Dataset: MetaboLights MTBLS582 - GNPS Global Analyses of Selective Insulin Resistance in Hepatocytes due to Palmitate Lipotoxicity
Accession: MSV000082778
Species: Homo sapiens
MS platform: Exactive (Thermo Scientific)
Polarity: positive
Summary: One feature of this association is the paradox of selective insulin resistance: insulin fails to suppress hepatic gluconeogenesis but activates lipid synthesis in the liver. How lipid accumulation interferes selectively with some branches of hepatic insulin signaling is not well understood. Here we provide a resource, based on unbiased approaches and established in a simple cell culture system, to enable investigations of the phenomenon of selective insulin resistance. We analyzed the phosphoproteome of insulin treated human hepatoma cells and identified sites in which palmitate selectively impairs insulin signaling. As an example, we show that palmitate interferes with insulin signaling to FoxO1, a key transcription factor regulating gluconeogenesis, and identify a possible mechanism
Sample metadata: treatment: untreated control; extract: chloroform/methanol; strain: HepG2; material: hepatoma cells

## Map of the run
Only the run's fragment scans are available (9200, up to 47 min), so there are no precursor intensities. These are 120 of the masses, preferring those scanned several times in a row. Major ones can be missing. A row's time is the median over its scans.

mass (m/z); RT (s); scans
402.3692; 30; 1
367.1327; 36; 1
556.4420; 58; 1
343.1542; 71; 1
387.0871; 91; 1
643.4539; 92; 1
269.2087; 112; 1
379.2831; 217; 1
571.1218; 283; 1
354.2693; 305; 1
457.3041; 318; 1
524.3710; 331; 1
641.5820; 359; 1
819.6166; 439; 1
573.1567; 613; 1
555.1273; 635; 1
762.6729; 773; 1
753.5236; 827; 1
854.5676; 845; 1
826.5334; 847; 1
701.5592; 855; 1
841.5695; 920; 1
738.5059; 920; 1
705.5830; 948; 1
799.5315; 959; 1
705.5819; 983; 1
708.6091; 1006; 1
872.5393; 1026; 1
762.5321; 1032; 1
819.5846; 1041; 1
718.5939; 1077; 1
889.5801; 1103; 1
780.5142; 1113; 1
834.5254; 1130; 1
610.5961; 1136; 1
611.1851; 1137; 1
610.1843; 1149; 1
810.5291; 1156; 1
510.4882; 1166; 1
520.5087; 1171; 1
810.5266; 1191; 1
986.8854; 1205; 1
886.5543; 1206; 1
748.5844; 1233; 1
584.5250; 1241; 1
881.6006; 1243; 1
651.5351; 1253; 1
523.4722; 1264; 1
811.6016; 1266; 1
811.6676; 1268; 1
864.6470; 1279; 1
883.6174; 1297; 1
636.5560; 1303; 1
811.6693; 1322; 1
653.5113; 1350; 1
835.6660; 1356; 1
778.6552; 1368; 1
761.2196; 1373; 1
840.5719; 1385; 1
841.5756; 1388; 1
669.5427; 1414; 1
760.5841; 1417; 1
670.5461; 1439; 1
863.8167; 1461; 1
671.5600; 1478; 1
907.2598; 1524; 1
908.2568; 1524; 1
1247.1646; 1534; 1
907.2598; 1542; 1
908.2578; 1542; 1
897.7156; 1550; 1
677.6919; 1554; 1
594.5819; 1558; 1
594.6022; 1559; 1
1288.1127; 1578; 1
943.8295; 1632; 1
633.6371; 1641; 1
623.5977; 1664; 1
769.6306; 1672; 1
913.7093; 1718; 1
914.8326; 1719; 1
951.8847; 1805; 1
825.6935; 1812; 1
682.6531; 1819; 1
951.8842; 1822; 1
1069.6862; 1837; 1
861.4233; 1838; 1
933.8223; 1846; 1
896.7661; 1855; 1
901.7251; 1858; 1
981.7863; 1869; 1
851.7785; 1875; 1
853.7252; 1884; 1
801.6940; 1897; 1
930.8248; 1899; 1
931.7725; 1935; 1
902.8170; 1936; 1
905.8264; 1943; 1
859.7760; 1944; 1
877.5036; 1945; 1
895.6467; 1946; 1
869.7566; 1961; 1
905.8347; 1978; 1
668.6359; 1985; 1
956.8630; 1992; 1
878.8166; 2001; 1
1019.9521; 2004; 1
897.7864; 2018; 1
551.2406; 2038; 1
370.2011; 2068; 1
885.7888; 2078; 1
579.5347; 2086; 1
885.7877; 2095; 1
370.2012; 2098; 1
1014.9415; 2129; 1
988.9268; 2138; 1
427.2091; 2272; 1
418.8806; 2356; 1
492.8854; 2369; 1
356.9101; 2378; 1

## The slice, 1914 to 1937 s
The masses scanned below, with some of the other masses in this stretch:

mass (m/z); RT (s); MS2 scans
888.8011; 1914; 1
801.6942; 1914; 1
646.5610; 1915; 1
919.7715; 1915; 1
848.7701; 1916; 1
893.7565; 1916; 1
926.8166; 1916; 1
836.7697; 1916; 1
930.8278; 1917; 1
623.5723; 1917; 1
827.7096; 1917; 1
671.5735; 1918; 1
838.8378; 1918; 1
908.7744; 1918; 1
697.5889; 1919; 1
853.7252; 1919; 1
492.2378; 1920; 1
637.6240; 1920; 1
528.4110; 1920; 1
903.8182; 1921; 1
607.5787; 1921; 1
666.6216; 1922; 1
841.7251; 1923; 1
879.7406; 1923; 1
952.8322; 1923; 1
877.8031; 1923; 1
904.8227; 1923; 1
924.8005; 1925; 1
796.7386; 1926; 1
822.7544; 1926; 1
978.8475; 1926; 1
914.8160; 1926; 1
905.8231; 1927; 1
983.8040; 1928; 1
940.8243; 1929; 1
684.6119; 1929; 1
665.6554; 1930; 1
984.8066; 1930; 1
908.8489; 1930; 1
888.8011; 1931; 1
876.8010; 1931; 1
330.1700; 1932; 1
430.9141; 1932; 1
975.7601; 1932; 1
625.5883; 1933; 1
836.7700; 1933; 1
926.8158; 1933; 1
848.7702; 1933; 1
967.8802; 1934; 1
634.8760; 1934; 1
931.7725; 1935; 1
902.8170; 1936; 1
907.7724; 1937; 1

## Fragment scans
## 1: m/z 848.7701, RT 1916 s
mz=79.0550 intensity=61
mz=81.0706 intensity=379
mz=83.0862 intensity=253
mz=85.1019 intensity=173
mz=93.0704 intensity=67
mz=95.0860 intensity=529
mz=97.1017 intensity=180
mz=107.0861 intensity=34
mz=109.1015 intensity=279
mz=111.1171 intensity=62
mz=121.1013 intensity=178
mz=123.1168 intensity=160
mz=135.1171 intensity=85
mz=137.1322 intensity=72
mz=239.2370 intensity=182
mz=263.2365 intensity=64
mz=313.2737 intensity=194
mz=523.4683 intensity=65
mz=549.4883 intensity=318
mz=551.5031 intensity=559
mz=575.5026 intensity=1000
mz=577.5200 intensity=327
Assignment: [M+NH4]+ of TG 50:2, C53H98O6 (rule-based lipid annotation). Sum composition; the individual chains are not resolved.
Annotated peaks:
- 577.5200 = C37H69O4+
- 549.4883 = C35H65O4+
- 239.2370 = C16H31O+
- 137.1322 = C10H17+
- 135.1171 = C10H15+
- 123.1168 = C9H15+
- 121.1013 = C9H13+
- 111.1171 = C8H15+
- 109.1015 = C8H13+
- 97.1017 = C7H13+
- 95.0860 = C7H11+
- 93.0704 = C7H9+
- 85.1019 = C6H13+
- 83.0862 = C6H11+
- 81.0706 = C6H9+
- 79.0550 = C6H7+

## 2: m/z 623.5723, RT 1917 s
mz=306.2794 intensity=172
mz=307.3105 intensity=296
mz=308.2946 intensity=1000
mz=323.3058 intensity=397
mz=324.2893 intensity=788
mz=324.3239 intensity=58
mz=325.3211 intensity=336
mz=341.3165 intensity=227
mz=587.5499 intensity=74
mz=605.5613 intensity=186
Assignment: Ion C38H75N2O4+, likely [M+H]+ of C38H74N2O4; structure open.

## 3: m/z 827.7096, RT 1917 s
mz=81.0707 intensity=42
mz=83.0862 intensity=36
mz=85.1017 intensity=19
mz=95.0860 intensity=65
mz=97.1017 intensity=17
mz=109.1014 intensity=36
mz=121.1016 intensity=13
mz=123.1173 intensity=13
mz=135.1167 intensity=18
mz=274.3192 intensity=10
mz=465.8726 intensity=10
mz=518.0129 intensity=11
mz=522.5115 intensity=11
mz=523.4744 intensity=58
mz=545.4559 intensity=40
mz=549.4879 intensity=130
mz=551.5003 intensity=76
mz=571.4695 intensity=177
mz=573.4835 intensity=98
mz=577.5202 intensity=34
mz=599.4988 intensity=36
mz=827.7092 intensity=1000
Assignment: Tentative composition C51H96NaO6+. Likely class: Glycerolipids.
Annotated peaks:
- 827.7092 = precursor
- 549.4879 = C33H66NaO4+
- 545.4559 = C33H62NaO4+
- 523.4744 = C33H63O4+
- 135.1167 = C10H15+
- 123.1173 = C9H15+
- 121.1016 = C9H13+
- 109.1014 = C8H13+
- 97.1017 = C7H13+
- 95.0860 = C7H11+
- 85.1017 = C6H13+
- 83.0862 = C6H11+
- 81.0707 = C6H9+

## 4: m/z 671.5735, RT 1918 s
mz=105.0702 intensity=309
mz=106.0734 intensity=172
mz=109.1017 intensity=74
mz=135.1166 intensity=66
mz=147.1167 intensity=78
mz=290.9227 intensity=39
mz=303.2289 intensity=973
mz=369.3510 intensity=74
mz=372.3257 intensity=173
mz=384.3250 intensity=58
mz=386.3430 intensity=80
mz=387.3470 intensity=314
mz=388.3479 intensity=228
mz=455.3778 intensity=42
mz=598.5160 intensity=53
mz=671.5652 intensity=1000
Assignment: By mass alone: 109.1017 C8H13+, 105.0702 C8H9+. Formula: undetermined. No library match.

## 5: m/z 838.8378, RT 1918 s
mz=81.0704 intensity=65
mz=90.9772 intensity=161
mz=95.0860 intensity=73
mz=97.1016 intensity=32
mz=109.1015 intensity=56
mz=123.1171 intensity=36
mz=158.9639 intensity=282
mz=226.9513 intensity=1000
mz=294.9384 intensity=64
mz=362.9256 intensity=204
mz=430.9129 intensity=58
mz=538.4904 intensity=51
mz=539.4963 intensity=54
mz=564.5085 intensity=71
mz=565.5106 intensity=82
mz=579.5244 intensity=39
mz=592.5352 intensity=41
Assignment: Reads as salt cluster ion.

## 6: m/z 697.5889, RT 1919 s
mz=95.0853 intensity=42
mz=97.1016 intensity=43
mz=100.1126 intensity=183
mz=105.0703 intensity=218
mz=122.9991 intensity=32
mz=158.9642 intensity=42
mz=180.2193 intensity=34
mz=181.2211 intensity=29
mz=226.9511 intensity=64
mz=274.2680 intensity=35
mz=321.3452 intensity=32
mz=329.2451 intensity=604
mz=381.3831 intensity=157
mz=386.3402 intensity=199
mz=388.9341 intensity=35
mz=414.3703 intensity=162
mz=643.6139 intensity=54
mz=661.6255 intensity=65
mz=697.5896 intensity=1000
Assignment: By mass alone: 105.0703 C8H9+, 100.1126 C6H14N+, 97.1016 C7H13+. Formula: undetermined. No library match.

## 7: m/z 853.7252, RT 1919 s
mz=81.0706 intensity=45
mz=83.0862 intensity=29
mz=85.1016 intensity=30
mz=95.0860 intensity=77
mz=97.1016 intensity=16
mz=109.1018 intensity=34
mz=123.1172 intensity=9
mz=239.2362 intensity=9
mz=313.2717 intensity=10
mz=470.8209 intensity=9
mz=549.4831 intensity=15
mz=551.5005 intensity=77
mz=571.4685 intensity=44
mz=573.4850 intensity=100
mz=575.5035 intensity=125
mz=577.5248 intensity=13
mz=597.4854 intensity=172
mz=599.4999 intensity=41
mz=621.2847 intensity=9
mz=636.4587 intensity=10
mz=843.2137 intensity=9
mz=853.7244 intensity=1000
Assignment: Appears at about the same time as scan 1, and together they fit one molecule, C53H98O6, as [M+NH4]+ there and [M+Na]+ here. So this ion is probably C53H98NaO6+.

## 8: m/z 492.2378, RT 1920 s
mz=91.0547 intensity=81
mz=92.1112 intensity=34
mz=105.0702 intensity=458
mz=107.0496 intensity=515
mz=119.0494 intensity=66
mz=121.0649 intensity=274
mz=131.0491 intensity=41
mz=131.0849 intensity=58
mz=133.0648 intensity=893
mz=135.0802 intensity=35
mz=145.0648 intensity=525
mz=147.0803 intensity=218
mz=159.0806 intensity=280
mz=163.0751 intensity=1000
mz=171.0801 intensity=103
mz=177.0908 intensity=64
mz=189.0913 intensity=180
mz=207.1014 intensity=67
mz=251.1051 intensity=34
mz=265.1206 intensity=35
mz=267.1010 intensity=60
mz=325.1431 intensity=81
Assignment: Ion C29H34NO6+, likely [M+NH4]+ of C29H30O6; structure open. Likely class: Benzene and substituted derivatives.
Possible structures for C29H30O6 [M+NH4]+ (probability):
- c1ccc(OCC2CO2)c(Cc2cccc(Cc3ccccc3OCC3CO3)c2OCC2CO2)c1 (0.09)
- CC(c1ccc(OCC2CO2)cc1)(c1ccc(OCC2CO2)cc1)c1ccc(OCC2CO2)cc1 (0.06)
- c1cc(OCC2CO2)ccc1Cc1ccc(Cc2ccc(OCC3CO3)cc2)c(OCC2CO2)c1 (0.04)
- something else (0.81)
Annotated peaks:
- 207.1014 = C12H15O3+
- 189.0913 = C12H13O2+
- 177.0908 = C11H13O2+
- 171.0801 = C12H11O+
- 163.0751 = C10H11O2+
- 159.0806 = C11H11O+
- 147.0803 = C10H11O+
- 145.0648 = C10H9O+
- 133.0648 = C9H9O+
- 131.0491 = C9H7O+
- 121.0649 = C8H9O+
- 119.0494 = C8H7O+
- 107.0496 = C7H7O+
- 105.0702 = C8H9+
- 91.0547 = C7H7+

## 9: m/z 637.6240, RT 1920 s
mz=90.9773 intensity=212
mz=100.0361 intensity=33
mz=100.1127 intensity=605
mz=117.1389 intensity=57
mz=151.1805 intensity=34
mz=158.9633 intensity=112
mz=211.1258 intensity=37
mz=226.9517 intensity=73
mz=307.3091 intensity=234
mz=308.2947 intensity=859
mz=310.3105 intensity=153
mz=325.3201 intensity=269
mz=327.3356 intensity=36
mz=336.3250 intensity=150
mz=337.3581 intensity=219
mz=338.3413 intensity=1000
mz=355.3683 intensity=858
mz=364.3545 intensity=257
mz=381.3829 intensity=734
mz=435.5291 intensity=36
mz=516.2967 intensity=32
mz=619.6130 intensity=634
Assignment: By mass alone: 117.1389 C6H17N2+, 100.1127 C6H14N+. Formula: undetermined. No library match.

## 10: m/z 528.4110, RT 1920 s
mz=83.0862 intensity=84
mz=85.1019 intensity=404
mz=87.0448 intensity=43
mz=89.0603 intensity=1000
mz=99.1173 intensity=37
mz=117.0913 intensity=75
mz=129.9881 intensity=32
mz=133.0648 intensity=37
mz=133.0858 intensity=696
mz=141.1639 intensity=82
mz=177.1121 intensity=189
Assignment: [M+NH4]+ of C26H54O9; a weak lead is CCCCCCCCCCOCCOCCOCCOCCOCCOCCOCCOCCO or something close to it. Likely class: Organooxygen compounds.
Annotated peaks:
- 177.1121 = C8H17O4+
- 141.1639 = C10H21+
- 133.0858 = C6H13O3+
- 117.0913 = C6H13O2+
- 89.0603 = C4H9O2+
- 87.0448 = C4H7O2+
- 85.1019 = C6H13+
- 83.0862 = C6H11+

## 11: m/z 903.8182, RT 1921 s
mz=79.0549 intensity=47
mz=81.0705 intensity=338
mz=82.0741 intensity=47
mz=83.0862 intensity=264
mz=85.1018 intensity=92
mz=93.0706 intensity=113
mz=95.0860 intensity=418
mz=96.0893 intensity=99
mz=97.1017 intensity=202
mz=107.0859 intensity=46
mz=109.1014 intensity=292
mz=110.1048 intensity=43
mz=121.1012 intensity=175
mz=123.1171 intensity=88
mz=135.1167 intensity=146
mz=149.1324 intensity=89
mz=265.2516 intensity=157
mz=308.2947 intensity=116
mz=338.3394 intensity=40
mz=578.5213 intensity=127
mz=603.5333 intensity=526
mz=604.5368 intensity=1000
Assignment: Tentative composition C57H108NO6+. The selected precursor is its M+1 isotope peak.

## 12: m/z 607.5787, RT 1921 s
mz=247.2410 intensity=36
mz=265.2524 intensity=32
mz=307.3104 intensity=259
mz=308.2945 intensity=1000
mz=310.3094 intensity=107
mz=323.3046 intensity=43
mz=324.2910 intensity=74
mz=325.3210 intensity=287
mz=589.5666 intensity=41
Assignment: Ion C38H75N2O3+, likely [M+H]+ of C38H74N2O3; structure open.

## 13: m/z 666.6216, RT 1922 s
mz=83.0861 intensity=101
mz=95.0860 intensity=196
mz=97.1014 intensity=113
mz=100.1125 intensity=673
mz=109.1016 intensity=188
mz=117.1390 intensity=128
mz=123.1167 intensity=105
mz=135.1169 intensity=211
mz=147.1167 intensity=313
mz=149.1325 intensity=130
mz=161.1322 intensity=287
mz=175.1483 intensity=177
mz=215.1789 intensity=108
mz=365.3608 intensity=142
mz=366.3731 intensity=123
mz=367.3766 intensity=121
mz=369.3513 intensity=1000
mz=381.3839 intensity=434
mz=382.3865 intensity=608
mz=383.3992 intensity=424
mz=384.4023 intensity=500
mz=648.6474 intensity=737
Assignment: Tentative composition C45H80NO2+.

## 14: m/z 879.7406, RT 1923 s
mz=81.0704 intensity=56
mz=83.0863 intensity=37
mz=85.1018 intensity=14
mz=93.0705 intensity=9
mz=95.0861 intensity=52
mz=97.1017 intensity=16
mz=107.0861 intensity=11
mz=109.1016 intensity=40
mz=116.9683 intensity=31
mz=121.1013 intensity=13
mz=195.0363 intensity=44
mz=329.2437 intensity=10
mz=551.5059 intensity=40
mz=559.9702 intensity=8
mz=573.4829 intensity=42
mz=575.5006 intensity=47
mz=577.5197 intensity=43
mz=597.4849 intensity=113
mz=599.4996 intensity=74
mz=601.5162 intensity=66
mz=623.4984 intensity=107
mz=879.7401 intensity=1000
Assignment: Ion formula C55H100NaO6+; adduct and structure open.

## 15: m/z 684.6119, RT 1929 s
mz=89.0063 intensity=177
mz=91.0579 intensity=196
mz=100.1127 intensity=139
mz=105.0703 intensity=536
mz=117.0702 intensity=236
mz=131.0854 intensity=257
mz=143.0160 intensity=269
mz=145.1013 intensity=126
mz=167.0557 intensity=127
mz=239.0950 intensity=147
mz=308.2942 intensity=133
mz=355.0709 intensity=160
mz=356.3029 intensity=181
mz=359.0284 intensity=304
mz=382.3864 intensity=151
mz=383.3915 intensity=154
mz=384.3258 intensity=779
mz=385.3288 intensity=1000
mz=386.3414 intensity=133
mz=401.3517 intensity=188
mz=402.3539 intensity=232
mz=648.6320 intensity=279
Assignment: By mass alone: 145.1013 C11H13+, 117.0702 C9H9+, 105.0703 C8H9+, 100.1127 C6H14N+. Formula: undetermined. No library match.

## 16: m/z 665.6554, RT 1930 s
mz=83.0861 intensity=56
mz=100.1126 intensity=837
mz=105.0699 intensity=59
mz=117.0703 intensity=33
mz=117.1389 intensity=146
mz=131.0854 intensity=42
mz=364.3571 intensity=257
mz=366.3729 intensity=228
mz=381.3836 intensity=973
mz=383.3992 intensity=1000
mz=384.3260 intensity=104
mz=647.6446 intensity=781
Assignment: Ion C42H85N2O3+, likely [M+H]+ of C42H84N2O3; structure open.

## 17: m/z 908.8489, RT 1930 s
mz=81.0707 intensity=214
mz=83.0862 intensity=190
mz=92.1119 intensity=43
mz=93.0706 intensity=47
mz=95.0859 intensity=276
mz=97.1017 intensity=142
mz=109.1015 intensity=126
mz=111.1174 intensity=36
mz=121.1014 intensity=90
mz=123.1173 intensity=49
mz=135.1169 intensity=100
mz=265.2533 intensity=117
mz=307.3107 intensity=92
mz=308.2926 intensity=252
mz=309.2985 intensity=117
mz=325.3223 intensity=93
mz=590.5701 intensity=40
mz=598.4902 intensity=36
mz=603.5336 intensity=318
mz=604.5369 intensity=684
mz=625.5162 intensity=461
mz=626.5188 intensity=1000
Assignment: By mass alone: 135.1169 C10H15+, 121.1014 C9H13+, 109.1015 C8H13+, 97.1017 C7H13+, 95.0859 C7H11+, 83.0862 C6H11+, 81.0707 C6H9+. Formula: undetermined. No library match.

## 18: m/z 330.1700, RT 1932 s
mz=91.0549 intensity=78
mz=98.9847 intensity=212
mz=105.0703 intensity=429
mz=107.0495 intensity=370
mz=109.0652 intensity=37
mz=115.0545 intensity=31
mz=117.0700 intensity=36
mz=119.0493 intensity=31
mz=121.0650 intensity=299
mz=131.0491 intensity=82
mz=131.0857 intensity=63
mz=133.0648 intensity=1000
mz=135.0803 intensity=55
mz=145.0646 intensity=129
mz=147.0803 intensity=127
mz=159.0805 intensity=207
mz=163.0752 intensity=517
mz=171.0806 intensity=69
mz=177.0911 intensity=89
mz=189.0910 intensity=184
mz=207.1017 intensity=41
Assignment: [M+NH4]+ of C19H20O4; a weak lead is c1cc(OCC2CO2)ccc1Cc1ccc(OCC2CO2)cc1 or something close to it. Likely class: Benzene and substituted derivatives.
Possible structures for C19H20O4 [M+NH4]+ (probability):
- c1cc(OCC2CO2)ccc1Cc1ccc(OCC2CO2)cc1 (0.18)
- c1ccc(OCC2CO2)c(Cc2ccccc2OCC2CO2)c1 (0.12)
- c1ccc(OCC2CO2)c(Cc2ccc(OCC3CO3)cc2)c1 (0.07)
- something else (0.63)
Annotated peaks:
- 207.1017 = C12H15O3+ (loss of C7H9NO)
- 189.0910 = C12H13O2+ (loss of C7H11NO2)
- 177.0911 = C11H13O2+ (loss of C8H11NO2)
- 171.0806 = C12H11O+ (loss of C7H13NO3)
- 163.0752 = C10H11O2+ (loss of C9H13NO2)
- 159.0805 = C11H11O+ (loss of C8H13NO3)
- 147.0803 = C10H11O+ (loss of C9H13NO3)
- 145.0646 = C10H9O+ (loss of C9H15NO3)
- 135.0803 = C9H11O+ (loss of C10H13NO3)
- 133.0648 = C9H9O+ (loss of C10H15NO3)
- 131.0857 = C10H11+ (loss of C9H13NO4)
- 131.0491 = C9H7O+ (loss of C10H17NO3)
- 121.0650 = C8H9O+
- 107.0495 = C7H7O+
- 105.0703 = C8H9+
- 91.0549 = C7H7+

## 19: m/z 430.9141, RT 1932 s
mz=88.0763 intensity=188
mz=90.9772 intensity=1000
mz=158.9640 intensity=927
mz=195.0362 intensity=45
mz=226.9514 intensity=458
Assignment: Reads as salt cluster ion.

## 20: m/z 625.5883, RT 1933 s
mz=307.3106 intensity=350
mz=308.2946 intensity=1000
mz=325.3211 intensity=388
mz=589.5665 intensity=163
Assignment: Ion formula C38H77N2O4+; adduct and structure open.

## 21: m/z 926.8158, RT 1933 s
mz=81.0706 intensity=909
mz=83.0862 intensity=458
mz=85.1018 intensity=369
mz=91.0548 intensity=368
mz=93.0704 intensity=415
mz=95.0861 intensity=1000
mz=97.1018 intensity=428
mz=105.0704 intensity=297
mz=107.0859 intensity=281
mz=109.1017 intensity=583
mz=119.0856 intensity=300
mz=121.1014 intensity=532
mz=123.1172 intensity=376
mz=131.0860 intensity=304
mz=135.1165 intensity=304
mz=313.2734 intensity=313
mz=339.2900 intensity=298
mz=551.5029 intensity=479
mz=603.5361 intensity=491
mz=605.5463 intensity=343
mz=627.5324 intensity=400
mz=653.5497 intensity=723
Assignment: Level 3: TG 56:5 | C59H104O6 | [M+NH4]+. Sum composition; the individual chains are not resolved.
Annotated peaks:
- 603.5361 = C39H71O4+
- 339.2900 = C21H39O3+
- 135.1165 = C10H15+
- 131.0860 = C10H11+
- 123.1172 = C9H15+
- 121.1014 = C9H13+
- 119.0856 = C9H11+
- 109.1017 = C8H13+
- 107.0859 = C8H11+
- 105.0704 = C8H9+
- 97.1018 = C7H13+
- 95.0861 = C7H11+
- 93.0704 = C7H9+
- 91.0548 = C7H7+
- 85.1018 = C6H13+
- 83.0862 = C6H11+
- 81.0706 = C6H9+

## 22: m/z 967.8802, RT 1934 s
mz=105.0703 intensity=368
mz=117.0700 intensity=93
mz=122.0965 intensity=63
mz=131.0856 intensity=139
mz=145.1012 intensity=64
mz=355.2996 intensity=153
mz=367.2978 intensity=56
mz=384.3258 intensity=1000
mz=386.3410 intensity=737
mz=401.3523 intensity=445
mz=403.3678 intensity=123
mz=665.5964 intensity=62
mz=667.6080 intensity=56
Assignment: By mass alone: 145.1012 C11H13+, 131.0856 C10H11+, 122.0965 C8H12N+, 117.0700 C9H9+, 105.0703 C8H9+. Formula: undetermined. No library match.

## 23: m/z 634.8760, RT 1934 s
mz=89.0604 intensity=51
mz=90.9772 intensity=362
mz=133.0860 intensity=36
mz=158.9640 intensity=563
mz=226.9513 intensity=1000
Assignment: Reads as salt cluster ion.

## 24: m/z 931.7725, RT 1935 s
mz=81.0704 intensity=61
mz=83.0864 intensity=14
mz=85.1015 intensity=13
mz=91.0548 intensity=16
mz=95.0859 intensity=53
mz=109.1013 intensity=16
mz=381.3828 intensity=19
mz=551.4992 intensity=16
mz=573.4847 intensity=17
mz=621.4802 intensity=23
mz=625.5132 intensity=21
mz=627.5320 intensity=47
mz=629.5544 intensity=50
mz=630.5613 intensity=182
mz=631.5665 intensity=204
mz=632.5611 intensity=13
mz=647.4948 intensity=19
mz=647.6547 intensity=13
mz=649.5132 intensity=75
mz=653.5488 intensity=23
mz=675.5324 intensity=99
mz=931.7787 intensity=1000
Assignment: Elutes with scan 21, and the two masses fit one molecule, C59H104O6, as [M+NH4]+ there and [M+Na]+ here. That would make the ion C59H104NaO6+.
Annotated peaks:
- 931.7787 = precursor
- 653.5488 = C41H74NaO4+
- 630.5613 = C41H74O4+•
- 629.5544 = C41H73O4+
- 109.1013 = C8H13+
- 95.0859 = C7H11+
- 91.0548 = C7H7+
- 85.1015 = C6H13+
- 83.0864 = C6H11+
- 81.0704 = C6H9+

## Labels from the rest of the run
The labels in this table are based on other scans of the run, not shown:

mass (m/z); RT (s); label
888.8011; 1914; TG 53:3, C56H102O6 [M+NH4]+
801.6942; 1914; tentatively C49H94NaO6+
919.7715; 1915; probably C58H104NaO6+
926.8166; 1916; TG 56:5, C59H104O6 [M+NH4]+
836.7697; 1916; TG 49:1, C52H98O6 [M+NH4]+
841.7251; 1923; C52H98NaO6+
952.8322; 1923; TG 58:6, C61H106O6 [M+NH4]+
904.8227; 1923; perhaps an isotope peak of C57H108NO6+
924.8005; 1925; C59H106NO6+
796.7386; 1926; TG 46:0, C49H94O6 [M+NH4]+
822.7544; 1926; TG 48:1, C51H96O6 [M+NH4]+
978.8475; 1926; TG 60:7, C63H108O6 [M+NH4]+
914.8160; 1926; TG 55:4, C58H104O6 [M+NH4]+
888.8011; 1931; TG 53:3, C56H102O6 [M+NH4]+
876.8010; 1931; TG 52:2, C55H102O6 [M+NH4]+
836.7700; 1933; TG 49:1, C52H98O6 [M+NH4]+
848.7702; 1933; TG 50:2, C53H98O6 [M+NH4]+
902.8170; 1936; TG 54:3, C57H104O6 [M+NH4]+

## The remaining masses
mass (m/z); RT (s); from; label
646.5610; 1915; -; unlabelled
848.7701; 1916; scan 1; TG 50:2, C53H98O6 [M+NH4]+
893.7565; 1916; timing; probably [M+Na]+ of the molecule that gives 888.8011 (TG 53:3)
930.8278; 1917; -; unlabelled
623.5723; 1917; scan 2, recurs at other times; probably C38H74N2O4 [M+H]+ (perhaps background, or a peak's tail)
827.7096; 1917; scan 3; tentatively C51H96NaO6+
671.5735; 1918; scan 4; unlabelled
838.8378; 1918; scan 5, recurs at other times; probably a salt cluster ion (perhaps background, or a peak's tail)
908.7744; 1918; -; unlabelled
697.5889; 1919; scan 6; unlabelled
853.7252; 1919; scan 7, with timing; probably [M+Na]+ of the molecule that gives 848.7701 (TG 50:2)
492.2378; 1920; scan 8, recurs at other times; probably C29H30O6 [M+NH4]+ (perhaps background, or a peak's tail)
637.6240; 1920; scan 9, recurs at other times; unlabelled (perhaps background, or a peak's tail)
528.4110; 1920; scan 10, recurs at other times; tentatively CCCCCCCCCCOCCOCCOCCOCCOCCOCCOCCOCCO or an isomer, C26H54O9 [M+NH4]+, usually a lab contaminant (perhaps background, or a peak's tail)
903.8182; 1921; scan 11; perhaps an isotope peak of C57H108NO6+
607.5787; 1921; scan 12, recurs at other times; probably C38H74N2O3 [M+H]+ (perhaps background, or a peak's tail)
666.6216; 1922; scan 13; tentatively C45H80NO2+
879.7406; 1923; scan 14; probably C55H100NaO6+
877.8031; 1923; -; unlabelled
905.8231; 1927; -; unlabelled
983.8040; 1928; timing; probably [M+Na]+ of the molecule that gives 978.8475 (TG 60:7)
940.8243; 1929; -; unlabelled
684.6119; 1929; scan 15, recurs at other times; unlabelled (perhaps background, or a peak's tail)
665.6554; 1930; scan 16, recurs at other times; probably C42H84N2O3 [M+H]+ (perhaps background, or a peak's tail)
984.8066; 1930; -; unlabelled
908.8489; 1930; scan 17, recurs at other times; unlabelled (perhaps background, or a peak's tail)
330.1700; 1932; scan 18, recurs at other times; tentatively c1cc(OCC2CO2)ccc1Cc1ccc(OCC2CO2)cc1 or an isomer, C19H20O4 [M+NH4]+, usually a lab contaminant (perhaps background, or a peak's tail)
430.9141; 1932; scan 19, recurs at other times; probably a salt cluster ion (perhaps background, or a peak's tail)
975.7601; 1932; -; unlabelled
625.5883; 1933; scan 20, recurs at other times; probably C38H77N2O4+ (perhaps background, or a peak's tail)
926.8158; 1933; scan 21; TG 56:5, C59H104O6 [M+NH4]+
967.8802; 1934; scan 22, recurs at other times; unlabelled (perhaps background, or a peak's tail)
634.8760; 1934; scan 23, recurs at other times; probably a salt cluster ion (perhaps background, or a peak's tail)
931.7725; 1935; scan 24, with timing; probably [M+Na]+ of the molecule that gives 926.8158 (TG 56:5)
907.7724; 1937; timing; probably [M+Na]+ of the molecule that gives 902.8170 (TG 54:3)

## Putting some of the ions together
- At 1914 s, 2 masses probably come from one molecule, TG 53:3 (C56H102O6): 888.8011 [M+NH4]+ and 893.7565 [M+Na]+.
- At 1916 s, 2 masses probably come from one molecule, TG 50:2 (C53H98O6): 848.7701 [M+NH4]+ and 853.7252 [M+Na]+.
- At 1926 s, 2 masses probably come from one molecule, TG 60:7 (C63H108O6): 978.8475 [M+NH4]+ and 983.8040 [M+Na]+.
- At 1933 s, 2 masses probably come from one molecule, TG 56:5 (C59H104O6): 926.8158 [M+NH4]+ and 931.7725 [M+Na]+.
- At 1936 s, 2 masses probably come from one molecule, TG 54:3 (C57H104O6): 902.8170 [M+NH4]+ and 907.7724 [M+Na]+.